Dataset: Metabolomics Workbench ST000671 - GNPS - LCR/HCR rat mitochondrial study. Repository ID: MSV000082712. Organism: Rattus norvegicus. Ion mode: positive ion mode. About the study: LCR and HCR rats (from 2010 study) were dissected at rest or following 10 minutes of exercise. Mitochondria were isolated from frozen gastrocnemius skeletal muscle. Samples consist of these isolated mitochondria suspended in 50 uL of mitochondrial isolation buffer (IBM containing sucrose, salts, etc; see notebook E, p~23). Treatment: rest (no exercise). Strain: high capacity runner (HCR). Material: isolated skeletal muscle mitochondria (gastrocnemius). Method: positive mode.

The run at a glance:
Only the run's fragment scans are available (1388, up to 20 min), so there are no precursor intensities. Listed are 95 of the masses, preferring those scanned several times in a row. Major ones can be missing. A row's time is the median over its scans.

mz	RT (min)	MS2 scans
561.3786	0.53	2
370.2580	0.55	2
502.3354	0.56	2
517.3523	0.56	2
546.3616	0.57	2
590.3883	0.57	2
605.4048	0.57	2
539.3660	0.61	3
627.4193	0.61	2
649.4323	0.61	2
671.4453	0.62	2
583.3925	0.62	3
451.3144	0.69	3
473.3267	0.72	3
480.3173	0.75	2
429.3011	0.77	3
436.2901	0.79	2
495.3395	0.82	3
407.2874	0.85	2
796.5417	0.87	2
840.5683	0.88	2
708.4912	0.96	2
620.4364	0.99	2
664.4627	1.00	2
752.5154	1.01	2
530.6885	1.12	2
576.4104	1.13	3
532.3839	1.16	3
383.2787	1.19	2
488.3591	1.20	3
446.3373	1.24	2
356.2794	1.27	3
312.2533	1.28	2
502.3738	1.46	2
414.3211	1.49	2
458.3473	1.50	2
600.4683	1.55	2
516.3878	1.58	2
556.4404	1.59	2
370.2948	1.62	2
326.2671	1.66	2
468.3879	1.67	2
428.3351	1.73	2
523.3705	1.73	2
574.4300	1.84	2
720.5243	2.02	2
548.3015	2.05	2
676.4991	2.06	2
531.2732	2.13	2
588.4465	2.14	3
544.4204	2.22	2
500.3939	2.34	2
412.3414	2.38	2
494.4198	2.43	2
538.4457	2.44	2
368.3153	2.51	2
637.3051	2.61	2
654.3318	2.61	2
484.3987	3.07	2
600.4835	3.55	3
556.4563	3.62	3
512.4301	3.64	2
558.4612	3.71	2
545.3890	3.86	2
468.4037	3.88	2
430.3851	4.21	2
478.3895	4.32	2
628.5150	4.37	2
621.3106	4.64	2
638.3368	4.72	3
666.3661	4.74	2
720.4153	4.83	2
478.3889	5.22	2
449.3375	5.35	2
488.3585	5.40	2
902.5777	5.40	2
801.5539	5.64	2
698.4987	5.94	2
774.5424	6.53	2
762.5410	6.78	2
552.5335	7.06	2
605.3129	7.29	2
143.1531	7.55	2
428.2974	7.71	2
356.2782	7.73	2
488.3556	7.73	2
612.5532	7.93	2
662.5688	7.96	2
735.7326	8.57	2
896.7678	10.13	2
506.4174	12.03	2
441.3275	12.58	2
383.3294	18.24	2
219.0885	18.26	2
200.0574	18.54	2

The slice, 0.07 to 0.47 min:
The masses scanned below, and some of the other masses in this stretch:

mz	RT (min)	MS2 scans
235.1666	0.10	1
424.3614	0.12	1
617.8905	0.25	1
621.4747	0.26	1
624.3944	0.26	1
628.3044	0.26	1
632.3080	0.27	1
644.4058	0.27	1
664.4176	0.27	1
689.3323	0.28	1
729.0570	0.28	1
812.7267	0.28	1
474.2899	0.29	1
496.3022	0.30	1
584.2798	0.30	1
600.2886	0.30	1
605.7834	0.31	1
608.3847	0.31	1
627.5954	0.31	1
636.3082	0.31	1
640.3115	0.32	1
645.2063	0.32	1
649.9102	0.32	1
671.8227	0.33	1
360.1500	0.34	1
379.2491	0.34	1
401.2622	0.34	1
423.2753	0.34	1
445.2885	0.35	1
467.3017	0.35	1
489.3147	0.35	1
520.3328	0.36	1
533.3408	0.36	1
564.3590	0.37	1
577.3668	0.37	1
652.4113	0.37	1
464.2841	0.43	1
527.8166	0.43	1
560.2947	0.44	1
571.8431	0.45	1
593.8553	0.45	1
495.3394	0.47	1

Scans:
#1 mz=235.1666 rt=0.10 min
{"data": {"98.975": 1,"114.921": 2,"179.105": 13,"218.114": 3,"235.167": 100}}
Best ion formula, uncertain: C13H24NaO2+.
Annotated peaks:
  179.105 C9H16NaO2+ (loss of C4H8)
  235.167 C13H24NaO2+ precursor

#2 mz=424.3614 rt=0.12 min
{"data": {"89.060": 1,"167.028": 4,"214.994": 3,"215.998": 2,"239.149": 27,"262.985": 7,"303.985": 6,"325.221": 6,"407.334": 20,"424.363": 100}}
Best ion formula, uncertain: C22H50NO6+. The call may need more than this one scan.
Candidates for C22H46O6 [M+NH4]+, with the chance of each:
  Laureth-5, CCCCCCCCCCCCOCCOCCOCCOCCOCCO 0.36
  CCCCCCC(C)CCCCOCCOCCOCCOCCOCCO 0.03
  other 0.61
Annotated peaks:
  239.149 C10H23O6+
  407.334 C22H47O6+ (loss of NH3)
  424.363 C22H50NO6+ precursor

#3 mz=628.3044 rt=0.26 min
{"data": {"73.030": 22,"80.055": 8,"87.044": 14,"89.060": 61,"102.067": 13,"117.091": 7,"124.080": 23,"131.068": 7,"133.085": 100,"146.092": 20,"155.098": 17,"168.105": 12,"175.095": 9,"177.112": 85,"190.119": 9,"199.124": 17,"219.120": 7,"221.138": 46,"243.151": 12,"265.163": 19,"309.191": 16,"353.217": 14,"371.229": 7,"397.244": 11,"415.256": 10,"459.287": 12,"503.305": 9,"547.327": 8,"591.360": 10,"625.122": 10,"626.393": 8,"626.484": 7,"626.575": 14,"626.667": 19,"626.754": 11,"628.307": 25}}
Low-mass fragments fit 89.060 C4H9O2+, 87.044 C4H7O2+, 73.030 C3H5O2+. Formula: undetermined. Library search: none.

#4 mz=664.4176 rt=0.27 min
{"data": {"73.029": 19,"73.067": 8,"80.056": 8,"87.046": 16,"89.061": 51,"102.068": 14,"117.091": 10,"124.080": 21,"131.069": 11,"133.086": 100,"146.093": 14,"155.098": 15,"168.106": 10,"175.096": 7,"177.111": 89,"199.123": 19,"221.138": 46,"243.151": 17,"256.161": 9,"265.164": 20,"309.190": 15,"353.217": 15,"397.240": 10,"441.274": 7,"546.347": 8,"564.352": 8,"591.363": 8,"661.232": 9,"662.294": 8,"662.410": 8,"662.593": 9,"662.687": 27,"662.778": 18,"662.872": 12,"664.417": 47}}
Low-mass fragments fit 89.061 C4H9O2+, 73.029 C3H5O2+. Ranked ion formulas (unconfirmed): C33H63NO10P+ 0.13. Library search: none.

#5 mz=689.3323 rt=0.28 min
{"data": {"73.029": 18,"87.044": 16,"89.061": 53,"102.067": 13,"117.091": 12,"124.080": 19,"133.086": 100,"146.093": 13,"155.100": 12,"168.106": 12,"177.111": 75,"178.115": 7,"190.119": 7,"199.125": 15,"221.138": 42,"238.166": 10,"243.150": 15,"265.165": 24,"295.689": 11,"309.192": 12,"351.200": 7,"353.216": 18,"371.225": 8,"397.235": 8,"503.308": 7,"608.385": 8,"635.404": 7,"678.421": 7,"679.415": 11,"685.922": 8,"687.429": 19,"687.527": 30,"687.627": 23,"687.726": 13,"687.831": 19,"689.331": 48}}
Low-mass fragments fit 89.061 C4H9O2+, 87.044 C4H7O2+, 73.029 C3H5O2+. Formula: undetermined. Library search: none.

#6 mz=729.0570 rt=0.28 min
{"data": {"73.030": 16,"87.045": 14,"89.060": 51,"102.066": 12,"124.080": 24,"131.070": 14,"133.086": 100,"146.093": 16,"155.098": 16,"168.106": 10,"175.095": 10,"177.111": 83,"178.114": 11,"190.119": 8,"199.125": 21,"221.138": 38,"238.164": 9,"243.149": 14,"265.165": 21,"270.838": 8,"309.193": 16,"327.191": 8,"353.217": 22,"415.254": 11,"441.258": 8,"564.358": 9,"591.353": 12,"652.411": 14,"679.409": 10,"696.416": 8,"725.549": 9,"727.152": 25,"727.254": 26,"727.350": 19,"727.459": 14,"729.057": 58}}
Low-mass fragments fit 89.060 C4H9O2+, 87.045 C4H7O2+. Formula: undetermined. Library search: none.

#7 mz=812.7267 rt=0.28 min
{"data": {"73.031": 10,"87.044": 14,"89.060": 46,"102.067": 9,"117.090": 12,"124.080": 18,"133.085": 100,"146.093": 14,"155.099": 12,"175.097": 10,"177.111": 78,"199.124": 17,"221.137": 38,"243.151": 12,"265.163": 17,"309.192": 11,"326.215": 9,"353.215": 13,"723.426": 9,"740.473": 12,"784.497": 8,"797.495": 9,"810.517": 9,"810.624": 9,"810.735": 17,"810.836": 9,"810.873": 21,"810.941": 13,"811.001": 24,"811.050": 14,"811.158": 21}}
Low-mass fragments fit 89.060 C4H9O2+, 87.044 C4H7O2+. Formula: undetermined. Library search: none.

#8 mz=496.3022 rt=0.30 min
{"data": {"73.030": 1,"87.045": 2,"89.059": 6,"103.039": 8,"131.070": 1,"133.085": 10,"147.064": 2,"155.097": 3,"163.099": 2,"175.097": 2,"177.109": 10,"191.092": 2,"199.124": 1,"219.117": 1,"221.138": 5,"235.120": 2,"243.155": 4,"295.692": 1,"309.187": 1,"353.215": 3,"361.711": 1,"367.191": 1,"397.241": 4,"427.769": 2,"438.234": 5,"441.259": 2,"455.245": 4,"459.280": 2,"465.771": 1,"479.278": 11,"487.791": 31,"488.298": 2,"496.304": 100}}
Mass differences fit NH3 to 479.278. Low-mass fragments fit 103.039 C4H7O3+, 89.059 C4H9O2+, 87.045 C4H7O2+. Formula: undetermined. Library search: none.

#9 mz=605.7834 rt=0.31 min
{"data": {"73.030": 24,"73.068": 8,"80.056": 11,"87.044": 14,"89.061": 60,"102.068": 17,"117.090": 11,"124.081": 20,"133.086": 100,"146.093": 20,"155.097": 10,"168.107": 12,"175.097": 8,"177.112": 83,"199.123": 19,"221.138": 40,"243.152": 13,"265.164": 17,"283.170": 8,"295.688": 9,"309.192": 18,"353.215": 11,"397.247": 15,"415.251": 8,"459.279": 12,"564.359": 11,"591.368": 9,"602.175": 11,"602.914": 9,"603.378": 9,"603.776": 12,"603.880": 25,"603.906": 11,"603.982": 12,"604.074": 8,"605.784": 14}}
Low-mass fragments fit 89.061 C4H9O2+, 87.044 C4H7O2+. Formula: undetermined. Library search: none.

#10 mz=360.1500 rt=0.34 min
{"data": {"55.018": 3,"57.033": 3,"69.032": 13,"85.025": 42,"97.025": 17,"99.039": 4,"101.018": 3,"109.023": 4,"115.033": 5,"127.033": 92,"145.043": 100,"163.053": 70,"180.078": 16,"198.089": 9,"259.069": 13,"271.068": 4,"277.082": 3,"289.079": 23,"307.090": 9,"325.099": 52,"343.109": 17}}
Ranked ion formulas (unconfirmed): C15H27N3O3PS+ 0.09. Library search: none.

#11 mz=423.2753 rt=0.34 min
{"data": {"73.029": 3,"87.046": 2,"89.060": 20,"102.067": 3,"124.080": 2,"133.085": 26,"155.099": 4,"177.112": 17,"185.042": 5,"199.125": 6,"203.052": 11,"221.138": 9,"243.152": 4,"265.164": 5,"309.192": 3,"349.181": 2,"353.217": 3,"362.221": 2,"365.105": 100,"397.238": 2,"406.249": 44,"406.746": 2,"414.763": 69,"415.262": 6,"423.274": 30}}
Mass differences fit NH3 to 406.249. Low-mass fragments fit 89.060 C4H9O2+. Formula: undetermined. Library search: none.

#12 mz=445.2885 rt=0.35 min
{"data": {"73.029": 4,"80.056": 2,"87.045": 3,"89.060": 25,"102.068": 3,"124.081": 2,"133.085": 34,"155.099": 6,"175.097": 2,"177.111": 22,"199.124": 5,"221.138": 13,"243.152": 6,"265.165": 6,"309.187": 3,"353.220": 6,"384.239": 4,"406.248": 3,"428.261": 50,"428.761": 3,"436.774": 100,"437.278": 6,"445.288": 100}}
Mass differences fit NH3 to 428.261. Low-mass fragments fit 89.060 C4H9O2+. Formula: undetermined. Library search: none.

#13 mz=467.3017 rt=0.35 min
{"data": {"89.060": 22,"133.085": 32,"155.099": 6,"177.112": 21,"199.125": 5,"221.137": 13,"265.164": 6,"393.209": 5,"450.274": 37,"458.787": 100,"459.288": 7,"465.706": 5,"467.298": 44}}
Mass differences fit NH3 to 450.274. Low-mass fragments fit 89.060 C4H9O2+. Formula: undetermined. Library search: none.

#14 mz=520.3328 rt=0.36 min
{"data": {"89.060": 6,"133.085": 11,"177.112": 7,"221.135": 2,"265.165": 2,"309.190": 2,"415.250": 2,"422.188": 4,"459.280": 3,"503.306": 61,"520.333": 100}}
Likely undecaethylene glycol, OCCOCCOCCOCCOCCOCCOCCOCCOCCOCCOCCO (C22H46O12, [M+NH4]+). Class: Organooxygen compounds.
Candidates for C22H46O12 [M+NH4]+, with the chance of each:
  undecaethylene glycol, OCCOCCOCCOCCOCCOCCOCCOCCOCCOCCOCCO 0.84
  other 0.16
Annotated peaks:
  89.060 C4H9O2+ (*CCOCCO)
  133.085 C6H13O3+ (*CCOCCOCCO)
  177.112 C8H17O4+ (*CCOCCOCCOCCO)
  459.280 C20H43O11+ (*OCCOCCOCCOCCOCCOCCOCCOCCOCCOCCO)
  503.306 C22H47O12+ (loss of NH3)
  520.333 C22H50NO12+ precursor

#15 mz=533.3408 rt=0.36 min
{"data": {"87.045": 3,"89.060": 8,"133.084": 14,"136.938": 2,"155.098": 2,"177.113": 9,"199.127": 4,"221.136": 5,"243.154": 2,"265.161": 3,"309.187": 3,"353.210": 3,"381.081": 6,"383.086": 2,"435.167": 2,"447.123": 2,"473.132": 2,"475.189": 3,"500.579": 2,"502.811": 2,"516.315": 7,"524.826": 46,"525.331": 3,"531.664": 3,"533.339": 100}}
Mass differences fit NH3 to 516.315. Low-mass fragments fit 89.060 C4H9O2+, 87.045 C4H7O2+. Formula: undetermined. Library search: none.

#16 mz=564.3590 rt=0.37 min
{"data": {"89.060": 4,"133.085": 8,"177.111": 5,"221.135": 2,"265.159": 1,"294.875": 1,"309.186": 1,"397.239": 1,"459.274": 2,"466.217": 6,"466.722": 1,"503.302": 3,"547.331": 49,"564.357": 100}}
Likely dodecaethylene glycol, OCCOCCOCCOCCOCCOCCOCCOCCOCCOCCOCCOCCO (C24H50O13, [M+NH4]+). Class: Organooxygen compounds.
Candidates for C24H50O13 [M+NH4]+, with the chance of each:
  dodecaethylene glycol, OCCOCCOCCOCCOCCOCCOCCOCCOCCOCCOCCOCCO 0.79
  other 0.21
Annotated peaks:
  89.060 C4H9O2+ (*CCOCCO)
  133.085 C6H13O3+ (*CCOCCOCCO)
  177.111 C8H17O4+ (*CCOCCOCCOCCO)
  503.302 C22H47O12+ (*OCCOCCOCCOCCOCCOCCOCCOCCOCCOCCOCCO)
  547.331 C24H51O13+ (loss of NH3)
  564.357 C24H54NO13+ precursor

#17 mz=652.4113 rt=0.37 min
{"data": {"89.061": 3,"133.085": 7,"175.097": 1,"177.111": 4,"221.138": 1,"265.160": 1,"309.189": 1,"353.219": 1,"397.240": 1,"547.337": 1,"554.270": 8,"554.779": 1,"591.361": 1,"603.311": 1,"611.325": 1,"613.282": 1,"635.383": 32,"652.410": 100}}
Tentatively HO-PEG14-OH, OCCOCCOCCOCCOCCOCCOCCOCCOCCOCCOCCOCCOCCOCCO (C28H58O15, [M+NH4]+). Class: Organooxygen compounds.
Candidates for C28H58O15 [M+NH4]+, with the chance of each:
  HO-PEG14-OH, OCCOCCOCCOCCOCCOCCOCCOCCOCCOCCOCCOCCOCCOCCO 0.62
  other 0.38
Annotated peaks:
  133.085 C6H13O3+
  177.111 C8H17O4+
  221.138 C10H21O5+
  635.383 C28H59O15+ (loss of NH3)
  652.410 C28H62NO15+ precursor

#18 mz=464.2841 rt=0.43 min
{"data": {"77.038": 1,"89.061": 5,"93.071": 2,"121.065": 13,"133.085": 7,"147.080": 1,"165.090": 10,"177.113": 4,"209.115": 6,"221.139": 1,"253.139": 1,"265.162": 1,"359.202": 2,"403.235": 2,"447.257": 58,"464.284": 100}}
Likely OCCOCCOCCOCCOCCOCCOCCOCCOc1ccccc1 (C22H38O9, [M+NH4]+).
Candidates for C22H38O9 [M+NH4]+, with the chance of each:
  OCCOCCOCCOCCOCCOCCOCCOCCOc1ccccc1 0.73
  other 0.27
Annotated peaks:
  121.065 C8H9O+ (*CCOc1ccccc1)
  133.085 C6H13O3+ (*CCOCCOCCO)
  165.090 C10H13O2+ (*CCOCCOc1ccccc1)
  177.113 C8H17O4+ (*CCOCCOCCOCCO)
  209.115 C12H17O3+ (*CCOCCOCCOc1ccccc1)
  447.257 C22H39O9+ (loss of NH3)
  464.284 C22H42NO9+ precursor

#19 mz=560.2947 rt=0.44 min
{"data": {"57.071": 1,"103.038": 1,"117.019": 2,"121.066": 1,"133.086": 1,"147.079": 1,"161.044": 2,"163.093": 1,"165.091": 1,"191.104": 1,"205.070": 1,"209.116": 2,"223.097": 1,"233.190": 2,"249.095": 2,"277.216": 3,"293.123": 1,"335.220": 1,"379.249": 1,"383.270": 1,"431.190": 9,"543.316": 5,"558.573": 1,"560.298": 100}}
Low-mass fragments fit 121.066 C8H9O+, 103.038 C4H7O3+, 57.071 C4H9+. Formula: undetermined. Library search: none.

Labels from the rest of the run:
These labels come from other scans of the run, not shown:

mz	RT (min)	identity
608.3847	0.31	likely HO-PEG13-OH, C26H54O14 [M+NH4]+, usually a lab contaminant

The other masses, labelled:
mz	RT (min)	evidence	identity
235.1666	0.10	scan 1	tentatively C13H24NaO2+
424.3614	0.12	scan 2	tentatively C22H50NO6+
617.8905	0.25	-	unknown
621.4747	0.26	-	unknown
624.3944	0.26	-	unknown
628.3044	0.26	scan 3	unknown
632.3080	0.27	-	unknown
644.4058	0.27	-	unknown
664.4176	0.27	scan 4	unknown
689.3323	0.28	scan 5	unknown
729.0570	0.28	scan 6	unknown
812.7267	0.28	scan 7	unknown
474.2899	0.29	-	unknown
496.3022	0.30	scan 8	unknown
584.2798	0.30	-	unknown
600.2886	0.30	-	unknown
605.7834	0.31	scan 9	unknown
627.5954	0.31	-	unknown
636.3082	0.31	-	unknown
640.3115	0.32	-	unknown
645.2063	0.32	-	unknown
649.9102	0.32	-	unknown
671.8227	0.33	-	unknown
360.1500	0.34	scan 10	unknown
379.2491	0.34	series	likely a PEG-type polymer or detergent, one of a series with steps of C2H4O
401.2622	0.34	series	likely a PEG-type polymer or detergent, one of a series with steps of C2H4O
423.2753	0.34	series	likely a PEG-type polymer or detergent, one of a series with steps of C2H4O
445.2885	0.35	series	likely a PEG-type polymer or detergent, one of a series with steps of C2H4O
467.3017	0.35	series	likely a PEG-type polymer or detergent, one of a series with steps of C2H4O
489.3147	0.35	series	likely a PEG-type polymer or detergent, one of a series with steps of C2H4O
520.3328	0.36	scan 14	likely undecaethylene glycol, C22H46O12 [M+NH4]+, usually a lab contaminant
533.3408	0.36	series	likely a PEG-type polymer or detergent, one of a series with steps of C2H4O
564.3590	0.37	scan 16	likely dodecaethylene glycol, C24H50O13 [M+NH4]+, usually a lab contaminant
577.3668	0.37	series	likely a PEG-type polymer or detergent, one of a series with steps of C2H4O
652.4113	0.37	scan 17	tentatively HO-PEG14-OH, C28H58O15 [M+NH4]+, usually a lab contaminant
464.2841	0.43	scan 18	likely OCCOCCOCCOCCOCCOCCOCCOCCOc1ccccc1, C22H38O9 [M+NH4]+, usually a lab contaminant
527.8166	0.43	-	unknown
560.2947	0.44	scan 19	unknown
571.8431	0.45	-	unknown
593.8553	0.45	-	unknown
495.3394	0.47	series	likely a PEG-type polymer or detergent, one of a series with steps of C2H4O